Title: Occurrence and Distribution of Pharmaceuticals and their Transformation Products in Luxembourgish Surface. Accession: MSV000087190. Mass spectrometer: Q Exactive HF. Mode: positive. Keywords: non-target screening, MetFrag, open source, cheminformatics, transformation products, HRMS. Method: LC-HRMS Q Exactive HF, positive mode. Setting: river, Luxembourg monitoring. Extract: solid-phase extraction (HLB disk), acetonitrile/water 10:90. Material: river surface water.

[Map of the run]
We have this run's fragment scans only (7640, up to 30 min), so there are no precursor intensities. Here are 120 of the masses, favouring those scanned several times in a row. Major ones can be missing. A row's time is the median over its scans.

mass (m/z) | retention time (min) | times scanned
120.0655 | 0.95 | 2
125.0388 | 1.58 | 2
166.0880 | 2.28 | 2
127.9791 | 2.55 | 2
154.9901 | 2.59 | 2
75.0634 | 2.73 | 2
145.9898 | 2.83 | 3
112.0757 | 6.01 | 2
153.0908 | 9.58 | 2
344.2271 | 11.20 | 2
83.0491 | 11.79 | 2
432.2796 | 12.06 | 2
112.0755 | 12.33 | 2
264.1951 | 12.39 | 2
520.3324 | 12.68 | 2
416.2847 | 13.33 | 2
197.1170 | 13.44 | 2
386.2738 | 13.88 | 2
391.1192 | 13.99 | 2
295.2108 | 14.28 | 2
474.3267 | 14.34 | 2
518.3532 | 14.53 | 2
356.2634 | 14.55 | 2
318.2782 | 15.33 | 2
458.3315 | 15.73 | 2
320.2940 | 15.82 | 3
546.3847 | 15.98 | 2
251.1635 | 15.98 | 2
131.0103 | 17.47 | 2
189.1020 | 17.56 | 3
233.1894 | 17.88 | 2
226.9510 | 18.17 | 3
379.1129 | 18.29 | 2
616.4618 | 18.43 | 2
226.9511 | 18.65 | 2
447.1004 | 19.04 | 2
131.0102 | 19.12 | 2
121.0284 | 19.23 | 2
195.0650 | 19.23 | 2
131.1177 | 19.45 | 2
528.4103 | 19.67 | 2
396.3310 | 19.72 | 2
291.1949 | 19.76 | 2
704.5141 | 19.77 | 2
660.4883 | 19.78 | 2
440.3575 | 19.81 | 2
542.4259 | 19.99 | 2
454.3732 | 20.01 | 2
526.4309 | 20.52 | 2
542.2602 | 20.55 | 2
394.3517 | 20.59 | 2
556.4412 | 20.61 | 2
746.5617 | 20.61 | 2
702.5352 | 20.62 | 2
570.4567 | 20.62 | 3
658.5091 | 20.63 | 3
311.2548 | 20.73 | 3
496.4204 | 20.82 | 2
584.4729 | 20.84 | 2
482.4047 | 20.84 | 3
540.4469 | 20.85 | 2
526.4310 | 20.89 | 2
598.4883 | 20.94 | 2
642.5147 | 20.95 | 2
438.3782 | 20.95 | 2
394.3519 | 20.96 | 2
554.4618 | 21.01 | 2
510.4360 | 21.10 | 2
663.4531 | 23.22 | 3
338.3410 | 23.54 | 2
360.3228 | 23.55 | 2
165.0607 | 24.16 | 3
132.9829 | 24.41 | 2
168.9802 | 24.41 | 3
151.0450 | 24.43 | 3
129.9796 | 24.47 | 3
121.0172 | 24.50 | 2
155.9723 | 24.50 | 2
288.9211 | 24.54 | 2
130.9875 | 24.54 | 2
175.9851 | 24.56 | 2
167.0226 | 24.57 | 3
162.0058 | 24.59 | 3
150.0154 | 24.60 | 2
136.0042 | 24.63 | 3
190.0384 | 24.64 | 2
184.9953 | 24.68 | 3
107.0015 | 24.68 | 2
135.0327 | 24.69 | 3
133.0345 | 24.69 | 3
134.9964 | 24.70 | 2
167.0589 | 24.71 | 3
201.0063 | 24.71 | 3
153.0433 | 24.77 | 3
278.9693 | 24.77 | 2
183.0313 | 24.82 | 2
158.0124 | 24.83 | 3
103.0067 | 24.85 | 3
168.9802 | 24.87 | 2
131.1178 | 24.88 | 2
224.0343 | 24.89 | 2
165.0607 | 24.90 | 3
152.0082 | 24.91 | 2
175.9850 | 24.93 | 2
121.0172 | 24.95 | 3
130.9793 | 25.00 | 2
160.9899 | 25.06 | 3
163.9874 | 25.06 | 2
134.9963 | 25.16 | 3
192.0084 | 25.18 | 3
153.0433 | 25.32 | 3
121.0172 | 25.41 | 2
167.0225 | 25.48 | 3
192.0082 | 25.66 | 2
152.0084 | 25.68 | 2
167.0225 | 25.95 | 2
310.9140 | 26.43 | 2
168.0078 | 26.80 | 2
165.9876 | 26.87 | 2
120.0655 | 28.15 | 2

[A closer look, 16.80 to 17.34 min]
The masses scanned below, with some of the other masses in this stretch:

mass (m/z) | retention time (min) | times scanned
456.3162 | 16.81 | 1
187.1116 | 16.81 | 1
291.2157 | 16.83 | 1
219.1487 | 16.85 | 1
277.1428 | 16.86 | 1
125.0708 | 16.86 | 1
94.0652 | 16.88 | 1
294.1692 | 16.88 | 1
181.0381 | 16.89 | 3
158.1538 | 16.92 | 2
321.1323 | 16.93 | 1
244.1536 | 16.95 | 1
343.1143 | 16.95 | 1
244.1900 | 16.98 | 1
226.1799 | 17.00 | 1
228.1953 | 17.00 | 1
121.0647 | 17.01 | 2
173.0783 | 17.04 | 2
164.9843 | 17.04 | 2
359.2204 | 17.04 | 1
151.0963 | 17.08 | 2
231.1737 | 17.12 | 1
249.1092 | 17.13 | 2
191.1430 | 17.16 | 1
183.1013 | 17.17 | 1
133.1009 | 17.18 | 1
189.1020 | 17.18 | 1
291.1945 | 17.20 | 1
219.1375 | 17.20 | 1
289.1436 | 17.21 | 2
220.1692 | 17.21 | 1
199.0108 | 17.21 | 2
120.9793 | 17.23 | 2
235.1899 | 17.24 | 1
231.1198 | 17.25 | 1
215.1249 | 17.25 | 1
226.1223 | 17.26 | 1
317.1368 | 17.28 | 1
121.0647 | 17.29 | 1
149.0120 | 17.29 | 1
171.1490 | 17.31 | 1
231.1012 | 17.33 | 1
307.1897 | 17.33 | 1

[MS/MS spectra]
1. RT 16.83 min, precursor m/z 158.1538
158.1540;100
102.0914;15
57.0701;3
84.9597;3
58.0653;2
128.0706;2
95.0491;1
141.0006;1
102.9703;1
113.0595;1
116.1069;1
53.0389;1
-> Likely formula C9H19NO ([M+H]+, ion C9H20NO+).

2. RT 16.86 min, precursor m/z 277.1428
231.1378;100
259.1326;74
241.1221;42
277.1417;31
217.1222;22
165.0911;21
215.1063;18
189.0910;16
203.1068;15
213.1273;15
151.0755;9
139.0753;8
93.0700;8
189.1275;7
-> Ion formula C16H21O4+; adduct and structure open.

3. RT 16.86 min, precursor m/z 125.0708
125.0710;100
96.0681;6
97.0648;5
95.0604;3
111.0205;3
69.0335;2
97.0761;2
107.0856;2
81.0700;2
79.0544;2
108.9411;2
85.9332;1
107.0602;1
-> Precursor loses H2O to 107.0602, CO to 97.0761, CH2O to 95.0604. Likely formula C6H8N2O ([M+H]+, ion C6H9N2O+).

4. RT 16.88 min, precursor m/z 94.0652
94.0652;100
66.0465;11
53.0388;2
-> Ion formula C6H8N+; adduct and structure open. This scan alone may not settle the call.

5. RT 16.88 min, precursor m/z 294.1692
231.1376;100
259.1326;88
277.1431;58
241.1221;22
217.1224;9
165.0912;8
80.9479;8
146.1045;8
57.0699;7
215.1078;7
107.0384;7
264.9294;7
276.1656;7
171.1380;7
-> Precursor loses NH3 to 277.1431, H2O + NH3 to 259.1326. Small ions: 57.0699 C4H9+. Tentative formulas, best first: C16H24NO4+ 0.90. The first would be C16H20O4 as [M+NH4]+.

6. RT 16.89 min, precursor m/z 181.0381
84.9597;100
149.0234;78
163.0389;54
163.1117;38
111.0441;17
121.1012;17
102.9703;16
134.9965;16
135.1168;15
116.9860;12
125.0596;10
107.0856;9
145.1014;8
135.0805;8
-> Reads as calcium adduct ion (CaC4H13O5+).

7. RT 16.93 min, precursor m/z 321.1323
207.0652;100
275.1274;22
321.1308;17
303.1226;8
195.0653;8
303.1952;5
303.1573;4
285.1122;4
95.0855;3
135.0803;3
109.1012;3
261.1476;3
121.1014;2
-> Losses: H2O (water) to 303.1226, H4O2 (two waters) to 285.1122, CH2O2 (formic acid (or H2O + CO)) to 275.1274. Tentative: mycophenolic acid (C17H20O6, [M+H]+), COc1c(C)c2c(c(O)c1CC=C(C)CCC(=O)O)C(=O)OC2, or a close isomer.

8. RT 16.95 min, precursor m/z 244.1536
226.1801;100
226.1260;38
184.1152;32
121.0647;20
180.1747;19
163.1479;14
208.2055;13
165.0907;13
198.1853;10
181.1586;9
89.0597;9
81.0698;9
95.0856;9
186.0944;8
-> Ion formula C12H22NO4+; adduct and structure open. This scan alone may not settle the call. Some main peaks are unassigned, so the spectrum may be mixed.

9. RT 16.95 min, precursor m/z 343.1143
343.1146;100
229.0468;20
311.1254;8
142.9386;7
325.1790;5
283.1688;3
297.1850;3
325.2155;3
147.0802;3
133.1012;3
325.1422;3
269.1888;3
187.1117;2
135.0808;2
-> Comes out with scan 7, and the two masses fit one molecule, C17H20O6, as [M+H]+ there and [M+Na]+ here. That would make the ion C17H20NaO6+.

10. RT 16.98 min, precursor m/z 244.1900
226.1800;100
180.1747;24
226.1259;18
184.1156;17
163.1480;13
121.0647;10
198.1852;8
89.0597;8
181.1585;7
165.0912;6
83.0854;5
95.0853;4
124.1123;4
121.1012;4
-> Likely formula C13H25NO3 ([M+H]+, ion C13H26NO3+).

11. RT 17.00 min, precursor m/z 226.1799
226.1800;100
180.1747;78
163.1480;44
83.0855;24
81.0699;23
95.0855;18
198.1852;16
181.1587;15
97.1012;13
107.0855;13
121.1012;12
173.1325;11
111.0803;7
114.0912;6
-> Comes out with scan 10, and together they fit one molecule, C13H25NO3, as [M+H]+ there and [M+H-H2O]+ here. The ion is then C13H24NO2+.

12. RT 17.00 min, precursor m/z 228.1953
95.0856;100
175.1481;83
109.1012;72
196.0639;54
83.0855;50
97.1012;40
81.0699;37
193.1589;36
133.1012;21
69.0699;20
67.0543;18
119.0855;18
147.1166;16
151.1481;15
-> Ion formula C13H26NO2+; adduct and structure open. Likely class: Fatty Acyls.

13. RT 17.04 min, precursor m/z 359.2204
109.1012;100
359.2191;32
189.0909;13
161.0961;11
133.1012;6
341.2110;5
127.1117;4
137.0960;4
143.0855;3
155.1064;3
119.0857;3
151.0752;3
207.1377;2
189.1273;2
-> Ion formula C22H31O4+; adduct and structure open.

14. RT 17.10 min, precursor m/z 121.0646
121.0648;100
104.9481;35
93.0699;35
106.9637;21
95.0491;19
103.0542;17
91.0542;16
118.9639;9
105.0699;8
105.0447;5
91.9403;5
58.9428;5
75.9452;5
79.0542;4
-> Precursor loses H2O to 103.0542, CO to 93.0699, CH2O to 91.0542, C2H2O to 79.0542. Ion formula C8H9O+; adduct and structure open.

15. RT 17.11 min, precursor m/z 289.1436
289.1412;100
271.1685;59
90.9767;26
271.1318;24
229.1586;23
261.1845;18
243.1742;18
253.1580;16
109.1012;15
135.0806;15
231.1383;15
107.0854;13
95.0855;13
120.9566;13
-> Precursor loses H2O to 271.1318. Ion formula C17H21O4+; adduct and structure open. This scan alone may not settle the call.

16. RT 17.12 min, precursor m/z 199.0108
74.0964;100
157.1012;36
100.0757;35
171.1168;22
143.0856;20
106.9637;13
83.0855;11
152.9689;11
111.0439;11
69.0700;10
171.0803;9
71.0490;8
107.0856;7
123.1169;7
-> Reads as nickel adduct ion (NiC4H13O5+). This scan alone may not settle the call.

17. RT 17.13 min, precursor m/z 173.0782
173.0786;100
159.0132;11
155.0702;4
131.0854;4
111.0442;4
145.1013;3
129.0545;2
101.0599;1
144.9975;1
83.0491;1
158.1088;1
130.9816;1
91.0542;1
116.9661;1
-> No annotation.

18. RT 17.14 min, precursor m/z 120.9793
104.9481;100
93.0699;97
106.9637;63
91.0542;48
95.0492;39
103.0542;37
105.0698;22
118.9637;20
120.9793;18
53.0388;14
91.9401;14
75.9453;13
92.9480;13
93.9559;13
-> Reads as nickel adduct ion (NiC2H7O2+).

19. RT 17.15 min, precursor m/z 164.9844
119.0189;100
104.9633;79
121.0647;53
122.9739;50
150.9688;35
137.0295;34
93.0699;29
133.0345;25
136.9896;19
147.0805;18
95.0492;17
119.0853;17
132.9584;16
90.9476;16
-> Precursor loses CO to 136.9896, CH4O to 132.9584, C2H2O to 122.9739, C2H4O2 to 104.9633.

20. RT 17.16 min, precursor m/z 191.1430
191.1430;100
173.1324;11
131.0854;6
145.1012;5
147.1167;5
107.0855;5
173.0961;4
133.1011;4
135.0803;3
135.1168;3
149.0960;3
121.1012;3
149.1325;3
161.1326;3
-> Fragment formulas: 173.1324 C13H17+, 147.1167 C11H15+, 145.1012 C11H13+, 133.1011 C10H13+, 131.0854 C10H11+, 107.0855 C8H11+. Ion formula C13H19O+; adduct and structure open.

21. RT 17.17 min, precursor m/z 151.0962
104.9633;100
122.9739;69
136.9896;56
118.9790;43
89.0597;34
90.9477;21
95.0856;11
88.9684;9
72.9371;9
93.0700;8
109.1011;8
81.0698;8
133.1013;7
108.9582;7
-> Likely formula C6H14O4 ([M+H]+, ion C6H15O4+). Some main peaks are unassigned, so the spectrum may be mixed.

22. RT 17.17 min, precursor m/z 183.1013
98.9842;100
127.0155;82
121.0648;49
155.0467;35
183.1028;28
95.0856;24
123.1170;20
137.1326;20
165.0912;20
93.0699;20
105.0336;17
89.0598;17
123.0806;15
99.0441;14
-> Precursor loses H2O to 165.0912, C2H4O2 to 123.0806. Likely formula C10H14O3 ([M+H]+, ion C10H15O3+).

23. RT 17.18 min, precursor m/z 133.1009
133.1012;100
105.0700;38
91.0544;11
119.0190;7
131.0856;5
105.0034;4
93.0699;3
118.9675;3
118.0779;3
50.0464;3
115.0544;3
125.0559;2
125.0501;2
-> Ion formula C10H13+; adduct and structure open.

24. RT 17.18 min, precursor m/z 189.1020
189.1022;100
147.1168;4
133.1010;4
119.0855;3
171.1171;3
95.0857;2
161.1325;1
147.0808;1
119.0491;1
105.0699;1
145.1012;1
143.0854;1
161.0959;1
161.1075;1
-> Precursor loses CO to 161.1075. Ion formula probably C11H13N2O+.
Possible structures for C11H12N2O [M+H]+ (probability):
  Antipyrine, Cc1cc(=O)n(-c2ccccc2)n1C: 0.21
  something else: 0.79

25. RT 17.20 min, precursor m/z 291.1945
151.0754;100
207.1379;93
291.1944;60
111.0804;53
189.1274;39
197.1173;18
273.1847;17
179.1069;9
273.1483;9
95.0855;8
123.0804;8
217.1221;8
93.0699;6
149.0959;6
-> Fragment formulas: 207.1379 C13H19O2+, 151.0754 C9H11O2+. Ion formula C18H27O3+; adduct and structure open.

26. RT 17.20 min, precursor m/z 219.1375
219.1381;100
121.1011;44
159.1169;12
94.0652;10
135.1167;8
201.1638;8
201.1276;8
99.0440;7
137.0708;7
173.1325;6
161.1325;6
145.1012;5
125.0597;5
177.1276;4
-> Fragment formulas: 159.1169 C12H15+, 135.1167 C10H15+, 121.1011 C9H13+. Ion formula C14H19O2+; adduct and structure open.

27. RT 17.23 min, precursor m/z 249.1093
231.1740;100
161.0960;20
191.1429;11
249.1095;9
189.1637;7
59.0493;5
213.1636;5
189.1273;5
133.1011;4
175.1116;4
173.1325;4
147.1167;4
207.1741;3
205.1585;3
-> Ion formula probably C12H18NaO4+. This ion alone may not settle the call. Some main peaks are unassigned, so the spectrum may be mixed.

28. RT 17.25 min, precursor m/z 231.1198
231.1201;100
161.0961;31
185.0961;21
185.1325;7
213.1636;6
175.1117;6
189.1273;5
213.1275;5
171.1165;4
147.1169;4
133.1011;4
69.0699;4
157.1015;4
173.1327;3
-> Small ions: 171.1165 C13H15+, 157.1015 C12H13+, 147.1169 C11H15+, 133.1011 C10H13+, 69.0699 C5H9+.

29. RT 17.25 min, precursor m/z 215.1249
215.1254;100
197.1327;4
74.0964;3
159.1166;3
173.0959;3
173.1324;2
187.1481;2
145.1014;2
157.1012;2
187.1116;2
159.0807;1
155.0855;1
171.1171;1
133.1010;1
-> Small ions: 74.0964 C4H12N+.

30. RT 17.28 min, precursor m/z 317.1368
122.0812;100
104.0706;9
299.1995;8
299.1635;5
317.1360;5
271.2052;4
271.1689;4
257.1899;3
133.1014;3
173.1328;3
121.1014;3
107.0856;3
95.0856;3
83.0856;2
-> Small ions: 122.0812 C4H12NO3+, 104.0706 C4H10NO2+.

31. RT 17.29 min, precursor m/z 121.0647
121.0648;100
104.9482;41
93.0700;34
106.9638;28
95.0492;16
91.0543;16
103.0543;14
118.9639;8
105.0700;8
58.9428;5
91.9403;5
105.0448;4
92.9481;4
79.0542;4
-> Precursor loses H2O to 103.0543, CO to 93.0700, CH2O to 91.0543, C2H2O to 79.0542. Assigned ions: 103.0543 C8H7+, 95.0492 C6H7O+, 93.0700 C7H9+, 91.0543 C7H7+. Ion formula C8H9O+; adduct and structure open.

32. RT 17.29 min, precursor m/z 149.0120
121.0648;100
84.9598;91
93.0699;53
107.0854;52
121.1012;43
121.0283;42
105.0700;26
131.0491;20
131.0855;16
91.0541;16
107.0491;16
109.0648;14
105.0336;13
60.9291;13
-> No annotation.

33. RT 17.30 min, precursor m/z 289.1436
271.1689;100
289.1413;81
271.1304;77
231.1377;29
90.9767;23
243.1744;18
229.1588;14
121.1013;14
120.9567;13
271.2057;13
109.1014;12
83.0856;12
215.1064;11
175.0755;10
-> Ion formula probably C17H21O4+. This scan alone may not settle the call.

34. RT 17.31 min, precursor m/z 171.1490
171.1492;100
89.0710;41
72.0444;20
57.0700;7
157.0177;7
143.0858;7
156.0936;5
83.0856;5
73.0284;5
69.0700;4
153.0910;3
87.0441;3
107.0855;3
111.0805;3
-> Assigned ions: 89.0710 C3H9N2O+, 72.0444 C3H6NO+, 57.0700 C4H9+. [M+H]+ of C9H18N2O; a weak lead is 3-Cyclohexyl-1,1-dimethylurea, CN(C)C(=O)NC1CCCCC1 or something close to it.
Possible structures for C9H18N2O [M+H]+ (probability):
  3-Cyclohexyl-1,1-dimethylurea, CN(C)C(=O)NC1CCCCC1: 0.32
  something else: 0.68

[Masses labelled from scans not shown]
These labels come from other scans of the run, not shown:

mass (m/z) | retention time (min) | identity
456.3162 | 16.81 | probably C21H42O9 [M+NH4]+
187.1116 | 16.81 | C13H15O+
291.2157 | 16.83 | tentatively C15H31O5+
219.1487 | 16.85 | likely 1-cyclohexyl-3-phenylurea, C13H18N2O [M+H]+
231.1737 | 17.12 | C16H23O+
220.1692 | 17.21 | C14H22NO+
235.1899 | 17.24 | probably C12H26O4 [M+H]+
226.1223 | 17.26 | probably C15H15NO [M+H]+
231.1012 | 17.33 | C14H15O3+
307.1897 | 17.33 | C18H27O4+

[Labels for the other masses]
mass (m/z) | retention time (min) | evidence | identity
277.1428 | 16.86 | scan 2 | C16H21O4+
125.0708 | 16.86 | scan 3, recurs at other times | probably C6H8N2O [M+H]+ (perhaps background, or a peak's tail)
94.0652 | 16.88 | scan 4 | probably C6H8N+
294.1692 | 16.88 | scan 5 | no label
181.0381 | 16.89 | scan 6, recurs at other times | probably a calcium adduct ion (perhaps background, or a peak's tail)
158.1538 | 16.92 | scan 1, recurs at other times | probably C9H19NO [M+H]+ (perhaps background, or a peak's tail)
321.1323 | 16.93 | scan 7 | tentatively mycophenolic acid or an isomer, C17H20O6 [M+H]+
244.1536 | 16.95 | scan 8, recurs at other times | probably C12H22NO4+ (the spectrum may be mixed) (perhaps background, or a peak's tail)
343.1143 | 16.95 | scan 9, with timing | probably [M+Na]+ of the molecule that gives 321.1323 (tentatively mycophenolic acid or an isomer)
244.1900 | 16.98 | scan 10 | probably C13H25NO3 [M+H]+
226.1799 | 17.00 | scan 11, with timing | probably [M+H-H2O]+ of the molecule that gives 244.1900 (C13H25NO3)
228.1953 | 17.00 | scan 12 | C13H26NO2+
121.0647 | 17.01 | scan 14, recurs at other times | probably C8H9O+ (perhaps background, or a peak's tail)
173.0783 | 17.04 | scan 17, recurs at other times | no label (perhaps background, or a peak's tail)
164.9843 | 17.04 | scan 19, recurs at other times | no label (perhaps background, or a peak's tail)
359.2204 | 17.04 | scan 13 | C22H31O4+
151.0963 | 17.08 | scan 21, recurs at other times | probably C6H14O4 [M+H]+ (the spectrum may be mixed) (perhaps background, or a peak's tail)
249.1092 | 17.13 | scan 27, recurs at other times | tentatively C12H18NaO4+ (the spectrum may be mixed) (perhaps background, or a peak's tail)
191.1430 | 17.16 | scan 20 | C13H19O+
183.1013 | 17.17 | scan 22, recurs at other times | probably C10H14O3 [M+H]+ (perhaps background, or a peak's tail)
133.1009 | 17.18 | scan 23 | C10H13+
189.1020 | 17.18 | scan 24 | tentatively C11H13N2O+
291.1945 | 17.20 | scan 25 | C18H27O3+
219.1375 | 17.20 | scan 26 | C14H19O2+
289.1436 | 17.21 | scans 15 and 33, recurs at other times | probably C17H21O4+ (perhaps background, or a peak's tail)
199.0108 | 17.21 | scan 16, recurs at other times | probably a nickel adduct ion (perhaps background, or a peak's tail)
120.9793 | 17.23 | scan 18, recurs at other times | probably a nickel adduct ion (perhaps background, or a peak's tail)
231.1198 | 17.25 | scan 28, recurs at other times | no label (perhaps background, or a peak's tail)
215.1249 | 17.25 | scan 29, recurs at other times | no label (perhaps background, or a peak's tail)
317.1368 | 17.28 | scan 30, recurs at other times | no label (perhaps background, or a peak's tail)
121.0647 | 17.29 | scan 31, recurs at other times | probably C8H9O+ (perhaps background, or a peak's tail)
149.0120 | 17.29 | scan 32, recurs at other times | no label (perhaps background, or a peak's tail)
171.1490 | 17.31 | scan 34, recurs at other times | tentatively 3-Cyclohexyl-1,1-dimethylurea or an isomer, C9H18N2O [M+H]+ (perhaps background, or a peak's tail)

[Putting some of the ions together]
- At 16.93 min, 2 masses probably come from one molecule, tentatively mycophenolic acid or an isomer (C17H20O6): 321.1323 [M+H]+ and 343.1143 [M+Na]+.
- At 16.98 min, 2 masses probably come from one molecule, C13H25NO3: 244.1900 [M+H]+ and 226.1799 [M+H-H2O]+.